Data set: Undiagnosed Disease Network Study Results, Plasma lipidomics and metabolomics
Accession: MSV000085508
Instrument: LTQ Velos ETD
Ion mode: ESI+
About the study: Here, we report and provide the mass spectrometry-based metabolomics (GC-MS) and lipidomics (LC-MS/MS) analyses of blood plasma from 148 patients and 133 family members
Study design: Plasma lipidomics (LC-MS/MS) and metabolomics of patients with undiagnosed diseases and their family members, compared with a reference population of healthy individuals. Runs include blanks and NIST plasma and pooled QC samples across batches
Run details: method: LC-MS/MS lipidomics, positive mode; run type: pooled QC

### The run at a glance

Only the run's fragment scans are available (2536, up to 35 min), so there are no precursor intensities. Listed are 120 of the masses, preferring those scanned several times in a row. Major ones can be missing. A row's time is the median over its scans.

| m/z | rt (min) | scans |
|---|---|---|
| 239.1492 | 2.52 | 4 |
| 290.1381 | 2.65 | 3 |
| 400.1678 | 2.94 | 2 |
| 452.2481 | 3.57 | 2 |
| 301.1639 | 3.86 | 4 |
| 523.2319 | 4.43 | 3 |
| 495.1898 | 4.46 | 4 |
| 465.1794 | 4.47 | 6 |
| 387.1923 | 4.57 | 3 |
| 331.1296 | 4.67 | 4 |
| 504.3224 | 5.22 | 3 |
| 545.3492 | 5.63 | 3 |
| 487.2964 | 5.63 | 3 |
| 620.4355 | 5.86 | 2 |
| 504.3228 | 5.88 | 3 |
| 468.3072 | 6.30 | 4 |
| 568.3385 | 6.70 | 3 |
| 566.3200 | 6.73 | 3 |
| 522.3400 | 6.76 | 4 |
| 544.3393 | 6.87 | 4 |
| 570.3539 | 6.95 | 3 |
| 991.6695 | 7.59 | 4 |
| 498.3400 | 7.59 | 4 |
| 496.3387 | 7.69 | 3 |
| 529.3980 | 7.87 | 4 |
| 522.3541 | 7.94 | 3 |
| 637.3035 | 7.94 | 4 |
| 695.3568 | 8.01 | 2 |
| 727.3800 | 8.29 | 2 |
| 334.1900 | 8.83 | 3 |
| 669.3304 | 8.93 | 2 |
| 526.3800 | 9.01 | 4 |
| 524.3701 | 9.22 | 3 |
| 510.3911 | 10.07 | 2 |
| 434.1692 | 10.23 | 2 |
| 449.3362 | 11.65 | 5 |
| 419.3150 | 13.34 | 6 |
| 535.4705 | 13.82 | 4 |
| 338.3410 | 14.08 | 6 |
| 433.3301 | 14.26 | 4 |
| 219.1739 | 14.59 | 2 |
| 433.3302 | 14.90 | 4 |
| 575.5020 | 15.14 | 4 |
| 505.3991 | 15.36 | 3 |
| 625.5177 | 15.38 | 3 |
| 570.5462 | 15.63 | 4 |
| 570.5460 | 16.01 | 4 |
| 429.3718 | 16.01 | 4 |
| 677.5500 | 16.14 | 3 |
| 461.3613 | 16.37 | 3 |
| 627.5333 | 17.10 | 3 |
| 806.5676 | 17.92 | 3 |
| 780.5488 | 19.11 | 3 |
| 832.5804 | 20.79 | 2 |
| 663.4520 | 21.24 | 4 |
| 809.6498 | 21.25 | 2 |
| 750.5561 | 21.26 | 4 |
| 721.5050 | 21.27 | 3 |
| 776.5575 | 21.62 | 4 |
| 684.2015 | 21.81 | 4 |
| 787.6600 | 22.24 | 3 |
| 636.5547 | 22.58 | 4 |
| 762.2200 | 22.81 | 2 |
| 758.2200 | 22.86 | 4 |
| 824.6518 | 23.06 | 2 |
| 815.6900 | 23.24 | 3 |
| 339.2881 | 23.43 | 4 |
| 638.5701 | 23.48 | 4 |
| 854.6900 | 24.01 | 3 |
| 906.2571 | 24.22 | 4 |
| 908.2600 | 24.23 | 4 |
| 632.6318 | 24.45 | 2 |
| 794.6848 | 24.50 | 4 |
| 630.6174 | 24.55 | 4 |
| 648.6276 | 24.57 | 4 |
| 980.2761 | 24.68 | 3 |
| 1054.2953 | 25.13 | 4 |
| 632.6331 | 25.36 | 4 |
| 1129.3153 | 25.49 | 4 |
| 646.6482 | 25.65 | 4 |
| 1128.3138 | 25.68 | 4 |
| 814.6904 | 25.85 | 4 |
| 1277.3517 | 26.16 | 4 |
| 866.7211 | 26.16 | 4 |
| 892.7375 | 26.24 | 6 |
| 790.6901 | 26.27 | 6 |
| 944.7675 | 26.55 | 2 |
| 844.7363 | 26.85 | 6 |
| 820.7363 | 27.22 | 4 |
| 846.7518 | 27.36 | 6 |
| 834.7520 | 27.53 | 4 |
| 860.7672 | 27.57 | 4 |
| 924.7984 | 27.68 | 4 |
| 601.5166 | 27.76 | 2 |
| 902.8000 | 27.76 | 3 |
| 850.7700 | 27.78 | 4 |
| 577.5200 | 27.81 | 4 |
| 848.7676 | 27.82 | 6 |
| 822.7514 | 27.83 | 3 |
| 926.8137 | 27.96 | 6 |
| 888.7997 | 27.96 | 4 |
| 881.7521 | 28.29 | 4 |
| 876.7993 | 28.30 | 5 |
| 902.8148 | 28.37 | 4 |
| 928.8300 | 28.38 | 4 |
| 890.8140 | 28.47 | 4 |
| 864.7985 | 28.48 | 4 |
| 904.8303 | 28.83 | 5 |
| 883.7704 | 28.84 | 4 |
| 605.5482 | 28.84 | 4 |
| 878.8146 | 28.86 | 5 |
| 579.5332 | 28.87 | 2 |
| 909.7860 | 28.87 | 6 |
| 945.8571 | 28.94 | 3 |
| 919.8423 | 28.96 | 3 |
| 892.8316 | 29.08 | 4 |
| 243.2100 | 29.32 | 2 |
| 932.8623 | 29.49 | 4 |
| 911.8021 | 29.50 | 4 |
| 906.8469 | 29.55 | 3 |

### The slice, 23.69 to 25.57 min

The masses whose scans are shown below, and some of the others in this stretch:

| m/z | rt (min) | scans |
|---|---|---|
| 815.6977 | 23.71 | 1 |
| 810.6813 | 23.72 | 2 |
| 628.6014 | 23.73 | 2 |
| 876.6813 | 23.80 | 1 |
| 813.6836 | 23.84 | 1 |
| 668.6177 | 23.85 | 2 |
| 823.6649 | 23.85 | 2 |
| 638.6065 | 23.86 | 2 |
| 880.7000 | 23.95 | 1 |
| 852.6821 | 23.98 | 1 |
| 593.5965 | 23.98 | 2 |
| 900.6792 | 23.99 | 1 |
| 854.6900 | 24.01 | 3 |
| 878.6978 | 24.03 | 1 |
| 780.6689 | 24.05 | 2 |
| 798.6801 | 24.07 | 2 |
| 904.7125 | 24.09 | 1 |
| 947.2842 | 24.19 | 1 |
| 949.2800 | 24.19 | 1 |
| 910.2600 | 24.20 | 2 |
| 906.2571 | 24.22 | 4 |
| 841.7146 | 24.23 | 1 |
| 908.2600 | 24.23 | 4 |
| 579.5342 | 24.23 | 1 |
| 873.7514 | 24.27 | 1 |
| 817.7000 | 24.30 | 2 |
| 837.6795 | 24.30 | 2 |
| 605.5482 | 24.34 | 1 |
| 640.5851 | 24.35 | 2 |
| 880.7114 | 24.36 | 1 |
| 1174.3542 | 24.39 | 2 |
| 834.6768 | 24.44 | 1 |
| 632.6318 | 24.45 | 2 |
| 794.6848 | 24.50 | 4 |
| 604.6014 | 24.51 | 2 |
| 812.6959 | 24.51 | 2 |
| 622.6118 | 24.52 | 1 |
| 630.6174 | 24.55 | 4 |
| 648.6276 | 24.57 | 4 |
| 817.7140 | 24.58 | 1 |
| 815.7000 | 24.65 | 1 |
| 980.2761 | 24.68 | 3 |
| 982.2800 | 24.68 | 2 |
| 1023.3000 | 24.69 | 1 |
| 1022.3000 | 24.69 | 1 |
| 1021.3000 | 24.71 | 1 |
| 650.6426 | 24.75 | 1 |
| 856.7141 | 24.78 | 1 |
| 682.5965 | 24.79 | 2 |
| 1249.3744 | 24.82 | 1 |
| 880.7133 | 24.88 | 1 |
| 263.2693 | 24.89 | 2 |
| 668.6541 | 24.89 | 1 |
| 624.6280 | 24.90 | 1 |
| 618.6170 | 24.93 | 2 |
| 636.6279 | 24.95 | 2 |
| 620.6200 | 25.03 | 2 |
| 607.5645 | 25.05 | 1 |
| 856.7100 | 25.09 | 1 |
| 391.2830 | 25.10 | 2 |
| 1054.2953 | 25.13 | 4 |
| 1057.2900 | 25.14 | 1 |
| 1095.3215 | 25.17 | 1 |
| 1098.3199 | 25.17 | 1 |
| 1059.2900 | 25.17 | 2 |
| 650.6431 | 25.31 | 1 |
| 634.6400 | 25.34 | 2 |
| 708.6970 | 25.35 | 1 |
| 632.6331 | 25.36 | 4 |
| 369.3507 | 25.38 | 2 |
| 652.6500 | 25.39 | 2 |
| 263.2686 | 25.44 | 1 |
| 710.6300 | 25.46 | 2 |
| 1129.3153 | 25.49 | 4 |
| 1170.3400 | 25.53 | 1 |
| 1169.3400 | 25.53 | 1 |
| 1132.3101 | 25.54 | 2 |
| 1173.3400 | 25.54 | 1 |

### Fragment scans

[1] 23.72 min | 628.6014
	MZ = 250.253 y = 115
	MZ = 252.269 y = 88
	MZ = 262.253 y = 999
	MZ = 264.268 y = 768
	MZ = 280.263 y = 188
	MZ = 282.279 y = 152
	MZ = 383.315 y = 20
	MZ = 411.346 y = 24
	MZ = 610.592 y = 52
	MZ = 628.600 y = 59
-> Fragments are those of a ceramide. Mass fits Cer 42:3;O2, C42H79NO3, as [M+H-H2O]+.
Peak assignments: 628.600 C42H78NO2+ precursor; 610.592 C42H76NO+ loss of H2O; 282.279 C18H36NO+; 280.263 C18H34NO+; 264.268 C18H34N+; 262.253 C18H32N+; 252.269 C17H34N+; 250.253 C17H32N+

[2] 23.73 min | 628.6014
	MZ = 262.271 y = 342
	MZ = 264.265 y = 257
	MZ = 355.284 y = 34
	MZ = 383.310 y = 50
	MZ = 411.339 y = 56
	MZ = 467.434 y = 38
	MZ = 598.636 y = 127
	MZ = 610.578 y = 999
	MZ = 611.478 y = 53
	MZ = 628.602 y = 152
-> The ion is C42H78NO2+. A better scan would help confirm this. Much of the strong signal is not assigned to this ion.

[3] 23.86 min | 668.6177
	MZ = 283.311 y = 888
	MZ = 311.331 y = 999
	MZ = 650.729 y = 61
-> Tentative composition C41H82NO5+.
Peak assignments: 311.331 C21H43O+

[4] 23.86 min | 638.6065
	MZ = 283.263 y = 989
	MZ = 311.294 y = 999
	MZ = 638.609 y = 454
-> The ion is C40H80NO4+.
Peak assignments: 638.609 C40H80NO4+ precursor; 311.294 C20H39O2+; 283.263 C18H35O2+

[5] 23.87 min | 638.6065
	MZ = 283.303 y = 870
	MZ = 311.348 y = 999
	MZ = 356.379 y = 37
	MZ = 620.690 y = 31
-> Tentative composition C40H80NO4+. Much of the strong signal is not assigned to this ion.

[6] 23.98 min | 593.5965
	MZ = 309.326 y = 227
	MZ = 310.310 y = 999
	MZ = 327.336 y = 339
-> Likely CCCCCCCCCCCCCCCCCC(=O)NCCNC(=O)CCCCCCCCCCCCCCCCC or a close isomer (C38H76N2O2, [M+H]+).
Peak assignments: 327.336 C20H43N2O+; 310.310 C20H40NO+; 309.326 C20H41N2+

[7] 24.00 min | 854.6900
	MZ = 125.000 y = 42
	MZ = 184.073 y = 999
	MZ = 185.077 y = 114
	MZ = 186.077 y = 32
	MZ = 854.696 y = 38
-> Likely the lipid PC O-42:4 (C50H94NO7P, [M+H]+). What was isolated is the M+2 isotope of that ion.

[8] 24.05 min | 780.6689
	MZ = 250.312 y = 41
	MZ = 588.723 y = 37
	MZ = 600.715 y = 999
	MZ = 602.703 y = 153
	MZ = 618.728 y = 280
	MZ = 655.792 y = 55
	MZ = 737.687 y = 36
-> The ion is C47H90NO7+. A better scan would help confirm this. Much of the strong signal is not assigned to this ion.

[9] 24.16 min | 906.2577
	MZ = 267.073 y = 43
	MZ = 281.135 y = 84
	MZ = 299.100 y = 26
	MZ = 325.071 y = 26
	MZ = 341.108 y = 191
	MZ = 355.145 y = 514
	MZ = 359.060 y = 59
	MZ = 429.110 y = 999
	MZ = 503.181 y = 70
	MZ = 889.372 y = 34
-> Reads as siloxane background ion. A better scan would help confirm this.

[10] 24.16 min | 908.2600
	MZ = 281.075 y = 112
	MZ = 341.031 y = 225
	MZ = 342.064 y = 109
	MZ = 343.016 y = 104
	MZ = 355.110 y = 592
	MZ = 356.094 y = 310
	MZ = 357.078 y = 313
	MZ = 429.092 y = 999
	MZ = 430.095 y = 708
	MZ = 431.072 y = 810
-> Reads as siloxane background ion. A better scan would help confirm this.

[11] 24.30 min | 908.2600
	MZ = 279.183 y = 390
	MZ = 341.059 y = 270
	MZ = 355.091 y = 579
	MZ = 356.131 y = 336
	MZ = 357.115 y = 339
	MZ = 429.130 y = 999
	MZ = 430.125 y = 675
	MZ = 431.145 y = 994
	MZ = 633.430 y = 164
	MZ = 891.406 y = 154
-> Reads as siloxane background ion. A better scan would help confirm this.

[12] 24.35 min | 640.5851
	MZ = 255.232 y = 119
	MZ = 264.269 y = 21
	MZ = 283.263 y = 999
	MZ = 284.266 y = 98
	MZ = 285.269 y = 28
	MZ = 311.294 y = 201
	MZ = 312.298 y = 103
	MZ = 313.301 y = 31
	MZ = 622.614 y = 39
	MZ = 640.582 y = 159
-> Tentative composition C39H78NO5+.
Peak assignments: 640.582 C39H78NO5+ precursor; 311.294 C20H39O2+; 283.263 C18H35O2+; 255.232 C16H31O2+

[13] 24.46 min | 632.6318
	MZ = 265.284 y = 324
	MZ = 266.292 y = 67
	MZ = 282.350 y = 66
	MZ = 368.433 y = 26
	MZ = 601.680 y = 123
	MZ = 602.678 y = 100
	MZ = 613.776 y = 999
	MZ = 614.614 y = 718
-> The ion is C42H82NO2+. A better scan would help confirm this. Much of the strong signal is not assigned to this ion.

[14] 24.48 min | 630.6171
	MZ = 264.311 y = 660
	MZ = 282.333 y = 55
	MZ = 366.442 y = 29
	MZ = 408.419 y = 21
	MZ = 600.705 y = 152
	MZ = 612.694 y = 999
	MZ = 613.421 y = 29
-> The ion is C42H80NO2+. A better scan would help confirm this. Much of the strong signal is not assigned to this ion.

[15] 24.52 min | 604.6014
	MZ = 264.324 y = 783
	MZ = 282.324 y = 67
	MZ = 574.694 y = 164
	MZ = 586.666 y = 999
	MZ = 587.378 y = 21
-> Tentative composition C40H78NO2+. A better scan would help confirm this. Much of the strong signal is not assigned to this ion.

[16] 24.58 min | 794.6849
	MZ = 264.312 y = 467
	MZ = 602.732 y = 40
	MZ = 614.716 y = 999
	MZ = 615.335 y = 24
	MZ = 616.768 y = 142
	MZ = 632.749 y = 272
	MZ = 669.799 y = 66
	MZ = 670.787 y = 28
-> The ion is C48H92NO7+. A better scan would help confirm this. Much of the strong signal is not assigned to this ion.

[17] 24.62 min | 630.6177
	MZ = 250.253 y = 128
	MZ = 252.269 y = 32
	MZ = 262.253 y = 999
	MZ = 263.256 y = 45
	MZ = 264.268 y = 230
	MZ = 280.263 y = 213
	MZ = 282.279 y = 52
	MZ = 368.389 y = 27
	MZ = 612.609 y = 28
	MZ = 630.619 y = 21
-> A weak lead: Cer 42:2;O2, C42H81NO3, [M+H-H2O]+.
Peak assignments: 630.619 C42H80NO2+ precursor; 282.279 C18H36NO+; 280.263 C18H34NO+; 264.268 C18H34N+; 262.253 C18H32N+; 250.253 C17H32N+

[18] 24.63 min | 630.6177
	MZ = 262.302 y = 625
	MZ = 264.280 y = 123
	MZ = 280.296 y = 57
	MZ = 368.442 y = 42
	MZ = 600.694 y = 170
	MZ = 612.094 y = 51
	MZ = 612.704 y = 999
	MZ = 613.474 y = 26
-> The ion is C42H80NO2+. A better scan would help confirm this. Much of the strong signal is not assigned to this ion.

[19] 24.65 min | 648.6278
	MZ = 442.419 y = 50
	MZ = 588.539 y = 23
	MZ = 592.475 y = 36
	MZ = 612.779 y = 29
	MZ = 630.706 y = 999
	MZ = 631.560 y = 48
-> Comes out with scan 17, and together they fit one molecule, C42H81NO3, as [M+H-H2O]+ there and [M+H]+ here. That would make the ion C42H82NO3+.

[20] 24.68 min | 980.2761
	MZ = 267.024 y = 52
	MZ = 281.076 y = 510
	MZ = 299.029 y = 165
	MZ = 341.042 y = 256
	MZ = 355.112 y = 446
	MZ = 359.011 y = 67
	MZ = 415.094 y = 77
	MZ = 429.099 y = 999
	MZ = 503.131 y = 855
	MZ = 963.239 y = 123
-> Reads as siloxane background ion. A better scan would help confirm this.

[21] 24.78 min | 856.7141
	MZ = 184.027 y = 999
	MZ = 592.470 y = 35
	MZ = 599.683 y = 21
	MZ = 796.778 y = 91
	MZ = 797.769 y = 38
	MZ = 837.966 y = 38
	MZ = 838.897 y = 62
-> The ion is C50H99NO7P+. A better scan would help confirm this.

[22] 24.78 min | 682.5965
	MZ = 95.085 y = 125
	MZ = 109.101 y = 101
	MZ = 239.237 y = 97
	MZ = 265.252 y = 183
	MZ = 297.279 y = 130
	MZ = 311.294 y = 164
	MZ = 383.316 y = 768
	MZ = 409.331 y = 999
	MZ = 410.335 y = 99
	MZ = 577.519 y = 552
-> C41H80NO6+; most likely C41H76O6 as [M+NH4]+. No structure assigned.
Peak assignments: 577.519 C37H69O4+; 409.331 C25H45O4+; 383.316 C23H43O4+; 311.294 C20H39O2+; 297.279 C19H37O2+; 265.252 C18H33O+; 239.237 C16H31O+; 109.101 C8H13+; 95.085 C7H11+

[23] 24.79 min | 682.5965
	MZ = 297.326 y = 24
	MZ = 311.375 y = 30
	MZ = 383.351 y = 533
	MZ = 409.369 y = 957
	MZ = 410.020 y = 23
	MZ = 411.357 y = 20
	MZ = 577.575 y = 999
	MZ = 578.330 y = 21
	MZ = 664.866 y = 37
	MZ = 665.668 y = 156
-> The ion is C41H80NO6+. A better scan would help confirm this.

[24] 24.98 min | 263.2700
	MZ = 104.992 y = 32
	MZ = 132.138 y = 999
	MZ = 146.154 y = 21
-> Tentative composition C14H35N2O2+.
Peak assignments: 132.138 C7H18NO+

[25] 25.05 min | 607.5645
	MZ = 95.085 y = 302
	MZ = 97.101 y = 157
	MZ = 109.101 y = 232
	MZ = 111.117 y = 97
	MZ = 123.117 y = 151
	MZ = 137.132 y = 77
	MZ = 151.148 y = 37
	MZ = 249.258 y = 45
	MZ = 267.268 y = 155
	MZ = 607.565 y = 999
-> The ion is C39H75O4+.
Peak assignments: 607.565 C39H75O4+ precursor; 267.268 C18H35O+; 249.258 C18H33+; 151.148 C11H19+; 137.132 C10H17+; 123.117 C9H15+; 111.117 C8H15+; 109.101 C8H13+; 97.101 C7H13+; 95.085 C7H11+

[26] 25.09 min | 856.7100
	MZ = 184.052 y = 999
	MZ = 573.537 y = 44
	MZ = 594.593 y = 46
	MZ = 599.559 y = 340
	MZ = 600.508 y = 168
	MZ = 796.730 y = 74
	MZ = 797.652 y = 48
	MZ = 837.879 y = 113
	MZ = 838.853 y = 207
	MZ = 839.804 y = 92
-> A weak lead: PC O-42:2, C50H98NO7P, [M+H]+. A better scan would help confirm this.
Peak assignments: 600.508 C35H71NO4P+; 573.537 C35H74O3P+

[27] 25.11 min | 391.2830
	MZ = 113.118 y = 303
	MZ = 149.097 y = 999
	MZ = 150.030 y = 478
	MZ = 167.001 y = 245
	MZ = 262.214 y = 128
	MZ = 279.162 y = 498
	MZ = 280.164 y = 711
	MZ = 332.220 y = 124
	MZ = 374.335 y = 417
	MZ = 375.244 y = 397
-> C24H39O4+; most likely C24H38O4 as [M+H]+. No structure assigned.

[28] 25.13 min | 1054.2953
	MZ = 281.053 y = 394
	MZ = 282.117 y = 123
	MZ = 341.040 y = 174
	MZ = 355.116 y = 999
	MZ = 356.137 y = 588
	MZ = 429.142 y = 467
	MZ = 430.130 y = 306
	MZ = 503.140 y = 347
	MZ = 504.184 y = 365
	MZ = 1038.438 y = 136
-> Reads as siloxane background ion. A better scan would help confirm this.

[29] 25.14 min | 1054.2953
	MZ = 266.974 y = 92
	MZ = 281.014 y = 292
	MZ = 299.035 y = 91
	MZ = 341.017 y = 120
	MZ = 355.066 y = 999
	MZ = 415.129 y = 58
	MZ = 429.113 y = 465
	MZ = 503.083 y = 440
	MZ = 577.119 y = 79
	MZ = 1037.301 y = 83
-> Reads as siloxane background ion. A better scan would help confirm this.

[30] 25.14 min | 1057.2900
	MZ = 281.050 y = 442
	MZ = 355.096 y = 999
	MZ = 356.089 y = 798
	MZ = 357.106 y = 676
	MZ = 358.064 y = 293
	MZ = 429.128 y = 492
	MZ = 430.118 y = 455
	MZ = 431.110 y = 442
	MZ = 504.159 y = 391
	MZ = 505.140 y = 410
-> Reads as siloxane background ion. A better scan would help confirm this.

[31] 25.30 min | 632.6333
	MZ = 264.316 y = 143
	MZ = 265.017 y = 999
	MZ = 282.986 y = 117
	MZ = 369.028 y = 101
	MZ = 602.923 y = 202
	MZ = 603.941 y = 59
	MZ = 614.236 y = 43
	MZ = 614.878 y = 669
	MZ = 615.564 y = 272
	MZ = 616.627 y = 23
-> The ion is C42H82NO2+. A better scan would help confirm this. Much of the strong signal is not assigned to this ion.

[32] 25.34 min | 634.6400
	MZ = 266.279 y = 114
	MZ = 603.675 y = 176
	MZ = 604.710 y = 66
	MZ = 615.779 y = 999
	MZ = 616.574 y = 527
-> Tentative composition C42H82NO2+. What was isolated is the M+2 isotope of that ion.

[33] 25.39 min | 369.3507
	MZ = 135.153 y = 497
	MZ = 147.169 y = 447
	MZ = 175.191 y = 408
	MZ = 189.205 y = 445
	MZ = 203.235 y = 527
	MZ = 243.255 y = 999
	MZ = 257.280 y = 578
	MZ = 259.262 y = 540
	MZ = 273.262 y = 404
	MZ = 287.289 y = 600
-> The ion is C27H45+. A better scan would help confirm this. Much of the strong signal is not assigned to this ion.

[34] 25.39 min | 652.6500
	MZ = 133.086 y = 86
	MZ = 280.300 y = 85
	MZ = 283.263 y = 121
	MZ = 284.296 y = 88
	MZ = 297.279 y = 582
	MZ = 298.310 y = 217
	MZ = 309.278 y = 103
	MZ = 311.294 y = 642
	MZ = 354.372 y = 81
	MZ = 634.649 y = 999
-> Tentative composition C42H84NO3+. What was isolated is the M+2 isotope of that ion.

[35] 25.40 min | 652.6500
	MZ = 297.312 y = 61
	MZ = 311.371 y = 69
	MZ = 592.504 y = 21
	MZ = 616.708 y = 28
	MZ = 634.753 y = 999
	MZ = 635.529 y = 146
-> Tentative composition C42H84NO3+. What was isolated is the M+2 isotope of that ion.

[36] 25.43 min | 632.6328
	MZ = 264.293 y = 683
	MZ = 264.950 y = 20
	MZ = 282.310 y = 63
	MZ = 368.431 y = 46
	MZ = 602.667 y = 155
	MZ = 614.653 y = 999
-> Tentative composition C42H82NO2+. A better scan would help confirm this. Much of the strong signal is not assigned to this ion.

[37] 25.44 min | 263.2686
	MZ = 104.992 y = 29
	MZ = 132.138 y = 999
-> Tentative composition C14H35N2O2+.
Peak assignments: 132.138 C7H18NO+

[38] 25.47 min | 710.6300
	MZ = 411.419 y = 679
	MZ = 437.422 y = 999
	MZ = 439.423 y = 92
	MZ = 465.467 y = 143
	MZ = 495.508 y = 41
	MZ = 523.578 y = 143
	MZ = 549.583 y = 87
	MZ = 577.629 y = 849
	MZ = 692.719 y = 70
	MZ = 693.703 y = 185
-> The ion is C43H84NO6+. A better scan would help confirm this.
Peak assignments: 577.629 C40H81O+; 465.467 C31H61O2+; 411.419 C27H55O2+

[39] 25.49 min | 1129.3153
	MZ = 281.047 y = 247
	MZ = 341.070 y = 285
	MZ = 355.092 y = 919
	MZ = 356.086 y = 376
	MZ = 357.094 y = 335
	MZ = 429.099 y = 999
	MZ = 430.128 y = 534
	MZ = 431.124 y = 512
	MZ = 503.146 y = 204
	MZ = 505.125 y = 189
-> Reads as siloxane background ion. A better scan would help confirm this.

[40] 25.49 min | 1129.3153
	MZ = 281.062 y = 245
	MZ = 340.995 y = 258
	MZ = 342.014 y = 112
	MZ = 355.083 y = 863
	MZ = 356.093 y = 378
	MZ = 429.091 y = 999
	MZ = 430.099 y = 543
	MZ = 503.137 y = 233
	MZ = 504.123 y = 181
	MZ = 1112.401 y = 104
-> Reads as siloxane background ion. A better scan would help confirm this.

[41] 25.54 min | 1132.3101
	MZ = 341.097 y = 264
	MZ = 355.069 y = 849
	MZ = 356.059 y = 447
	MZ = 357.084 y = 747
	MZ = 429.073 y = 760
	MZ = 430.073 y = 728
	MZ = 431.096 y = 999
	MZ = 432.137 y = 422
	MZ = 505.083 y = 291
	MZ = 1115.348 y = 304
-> Reads as siloxane background ion. A better scan would help confirm this.

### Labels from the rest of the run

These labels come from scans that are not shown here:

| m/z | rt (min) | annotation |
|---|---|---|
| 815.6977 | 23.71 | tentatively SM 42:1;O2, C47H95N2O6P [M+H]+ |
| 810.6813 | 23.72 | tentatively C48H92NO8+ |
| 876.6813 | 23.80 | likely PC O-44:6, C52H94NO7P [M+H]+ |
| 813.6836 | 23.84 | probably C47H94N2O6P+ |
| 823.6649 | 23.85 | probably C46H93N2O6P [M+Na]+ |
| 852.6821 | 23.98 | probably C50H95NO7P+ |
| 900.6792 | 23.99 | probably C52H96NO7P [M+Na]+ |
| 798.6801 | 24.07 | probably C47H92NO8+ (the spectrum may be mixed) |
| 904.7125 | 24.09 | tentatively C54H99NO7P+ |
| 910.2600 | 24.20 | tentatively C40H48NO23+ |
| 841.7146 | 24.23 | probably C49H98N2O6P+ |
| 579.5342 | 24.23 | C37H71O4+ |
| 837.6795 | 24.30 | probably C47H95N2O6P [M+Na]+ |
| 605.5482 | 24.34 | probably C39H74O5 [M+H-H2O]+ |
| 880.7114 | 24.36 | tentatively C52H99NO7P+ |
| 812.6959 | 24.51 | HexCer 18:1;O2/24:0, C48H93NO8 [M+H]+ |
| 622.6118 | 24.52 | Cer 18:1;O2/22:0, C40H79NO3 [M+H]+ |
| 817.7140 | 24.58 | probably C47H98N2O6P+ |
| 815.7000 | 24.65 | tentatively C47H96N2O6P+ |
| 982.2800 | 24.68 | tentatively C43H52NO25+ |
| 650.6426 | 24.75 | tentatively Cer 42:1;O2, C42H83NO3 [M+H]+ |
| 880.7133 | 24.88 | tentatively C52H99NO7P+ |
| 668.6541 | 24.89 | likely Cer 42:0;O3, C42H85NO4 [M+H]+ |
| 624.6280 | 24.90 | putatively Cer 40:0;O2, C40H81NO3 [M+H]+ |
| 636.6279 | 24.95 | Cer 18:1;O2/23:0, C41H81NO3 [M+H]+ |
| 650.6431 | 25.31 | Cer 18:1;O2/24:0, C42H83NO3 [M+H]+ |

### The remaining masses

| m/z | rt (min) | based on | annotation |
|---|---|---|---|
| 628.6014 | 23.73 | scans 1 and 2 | Cer 42:3;O2, C42H79NO3 [M+H-H2O]+ |
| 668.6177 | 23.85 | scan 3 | tentatively C41H82NO5+ |
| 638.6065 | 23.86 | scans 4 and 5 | C40H80NO4+ |
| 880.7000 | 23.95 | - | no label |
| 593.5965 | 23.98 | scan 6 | likely CCCCCCCCCCCCCCCCCC(=O)NCCNC(=O)CCCCCCCCCCCCCCCCC or an isomer, C38H76N2O2 [M+H]+, usually a lab contaminant |
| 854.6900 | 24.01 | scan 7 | perhaps an isotope peak of C50H95NO7P+ |
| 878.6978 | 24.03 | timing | probably [M+H]+ of the molecule that gives 900.6792 (C52H96NO7P) |
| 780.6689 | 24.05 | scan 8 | probably C47H90NO7+ (the spectrum may be mixed) |
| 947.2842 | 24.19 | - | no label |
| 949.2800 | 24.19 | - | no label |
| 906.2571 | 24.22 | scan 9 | probably a siloxane background ion |
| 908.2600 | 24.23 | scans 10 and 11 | probably a siloxane background ion |
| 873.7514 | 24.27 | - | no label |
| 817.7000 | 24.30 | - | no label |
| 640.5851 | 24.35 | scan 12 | tentatively C39H78NO5+ |
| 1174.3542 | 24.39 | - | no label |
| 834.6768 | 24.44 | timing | probably [M+Na]+ of the molecule that gives 812.6959 (HexCer 18:1;O2/24:0) |
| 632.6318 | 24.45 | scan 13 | probably C42H82NO2+ (the spectrum may be mixed) |
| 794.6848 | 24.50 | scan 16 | probably C48H92NO7+ (the spectrum may be mixed) |
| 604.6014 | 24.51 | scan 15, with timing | probably [M+H-H2O]+ of the molecule that gives 622.6118 (Cer 18:1;O2/22:0) |
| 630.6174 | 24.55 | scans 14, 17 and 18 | tentatively Cer 42:2;O2, C42H81NO3 [M+H-H2O]+ |
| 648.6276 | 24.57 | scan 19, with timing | probably [M+H]+ of the molecule that gives 630.6174 (tentatively Cer 42:2;O2) |
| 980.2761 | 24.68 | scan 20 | probably a siloxane background ion |
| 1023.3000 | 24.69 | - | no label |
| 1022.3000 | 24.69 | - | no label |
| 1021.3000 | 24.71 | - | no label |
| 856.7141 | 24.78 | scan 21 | probably C50H99NO7P+ |
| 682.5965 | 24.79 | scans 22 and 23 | probably C41H76O6 [M+NH4]+ |
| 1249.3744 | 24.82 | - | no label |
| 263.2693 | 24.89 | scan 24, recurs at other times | tentatively C14H35N2O2+ (perhaps background, or a peak's tail) |
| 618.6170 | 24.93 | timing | probably [M+H-H2O]+ of the molecule that gives 636.6279 (Cer 18:1;O2/23:0) |
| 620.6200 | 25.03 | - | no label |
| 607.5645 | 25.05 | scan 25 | C39H75O4+ |
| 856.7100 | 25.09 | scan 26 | tentatively PC O-42:2, C50H98NO7P [M+H]+ |
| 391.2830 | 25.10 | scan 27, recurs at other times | probably C24H38O4 [M+H]+ (perhaps background, or a peak's tail) |
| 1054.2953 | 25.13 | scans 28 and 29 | probably a siloxane background ion |
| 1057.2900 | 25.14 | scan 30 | probably a siloxane background ion |
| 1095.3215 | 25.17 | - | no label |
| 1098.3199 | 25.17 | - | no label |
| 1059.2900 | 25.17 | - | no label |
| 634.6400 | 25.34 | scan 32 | perhaps an isotope peak of C42H82NO2+ |
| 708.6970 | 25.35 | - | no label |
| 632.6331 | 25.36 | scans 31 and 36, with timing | probably [M+H-H2O]+ of the molecule that gives 650.6431 (Cer 18:1;O2/24:0) |
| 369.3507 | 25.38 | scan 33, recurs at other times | probably C27H45+ (the spectrum may be mixed) (perhaps background, or a peak's tail) |
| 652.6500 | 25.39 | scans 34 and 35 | perhaps an isotope peak of C42H84NO3+ |
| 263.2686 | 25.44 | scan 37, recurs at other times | tentatively C14H35N2O2+ (perhaps background, or a peak's tail) |
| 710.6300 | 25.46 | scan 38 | probably C43H84NO6+ |
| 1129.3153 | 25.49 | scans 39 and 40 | probably a siloxane background ion |
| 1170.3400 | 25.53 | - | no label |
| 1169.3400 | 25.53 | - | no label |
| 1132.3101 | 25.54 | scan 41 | probably a siloxane background ion |
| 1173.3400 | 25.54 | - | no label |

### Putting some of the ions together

- At 23.99 min, 2 masses probably come from one molecule, C52H96NO7P: 900.6792 [M+Na]+ and 878.6978 [M+H]+.
- At 24.51 min, 2 masses probably come from one molecule, HexCer 18:1;O2/24:0 (C48H93NO8): 812.6959 [M+H]+ and 834.6768 [M+Na]+.
- At 24.52 min, 2 masses probably come from one molecule, Cer 18:1;O2/22:0 (C40H79NO3): 622.6118 [M+H]+ and 604.6014 [M+H-H2O]+.
- At 24.55 min, 2 masses probably come from one molecule, tentatively Cer 42:2;O2 (C42H81NO3): 630.6174 [M+H-H2O]+ and 648.6276 [M+H]+.
- At 24.95 min, 2 masses probably come from one molecule, Cer 18:1;O2/23:0 (C41H81NO3): 636.6279 [M+H]+ and 618.6170 [M+H-H2O]+.
- At 25.31 min, 2 masses probably come from one molecule, Cer 18:1;O2/24:0 (C42H83NO3): 650.6431 [M+H]+ and 632.6331 [M+H-H2O]+.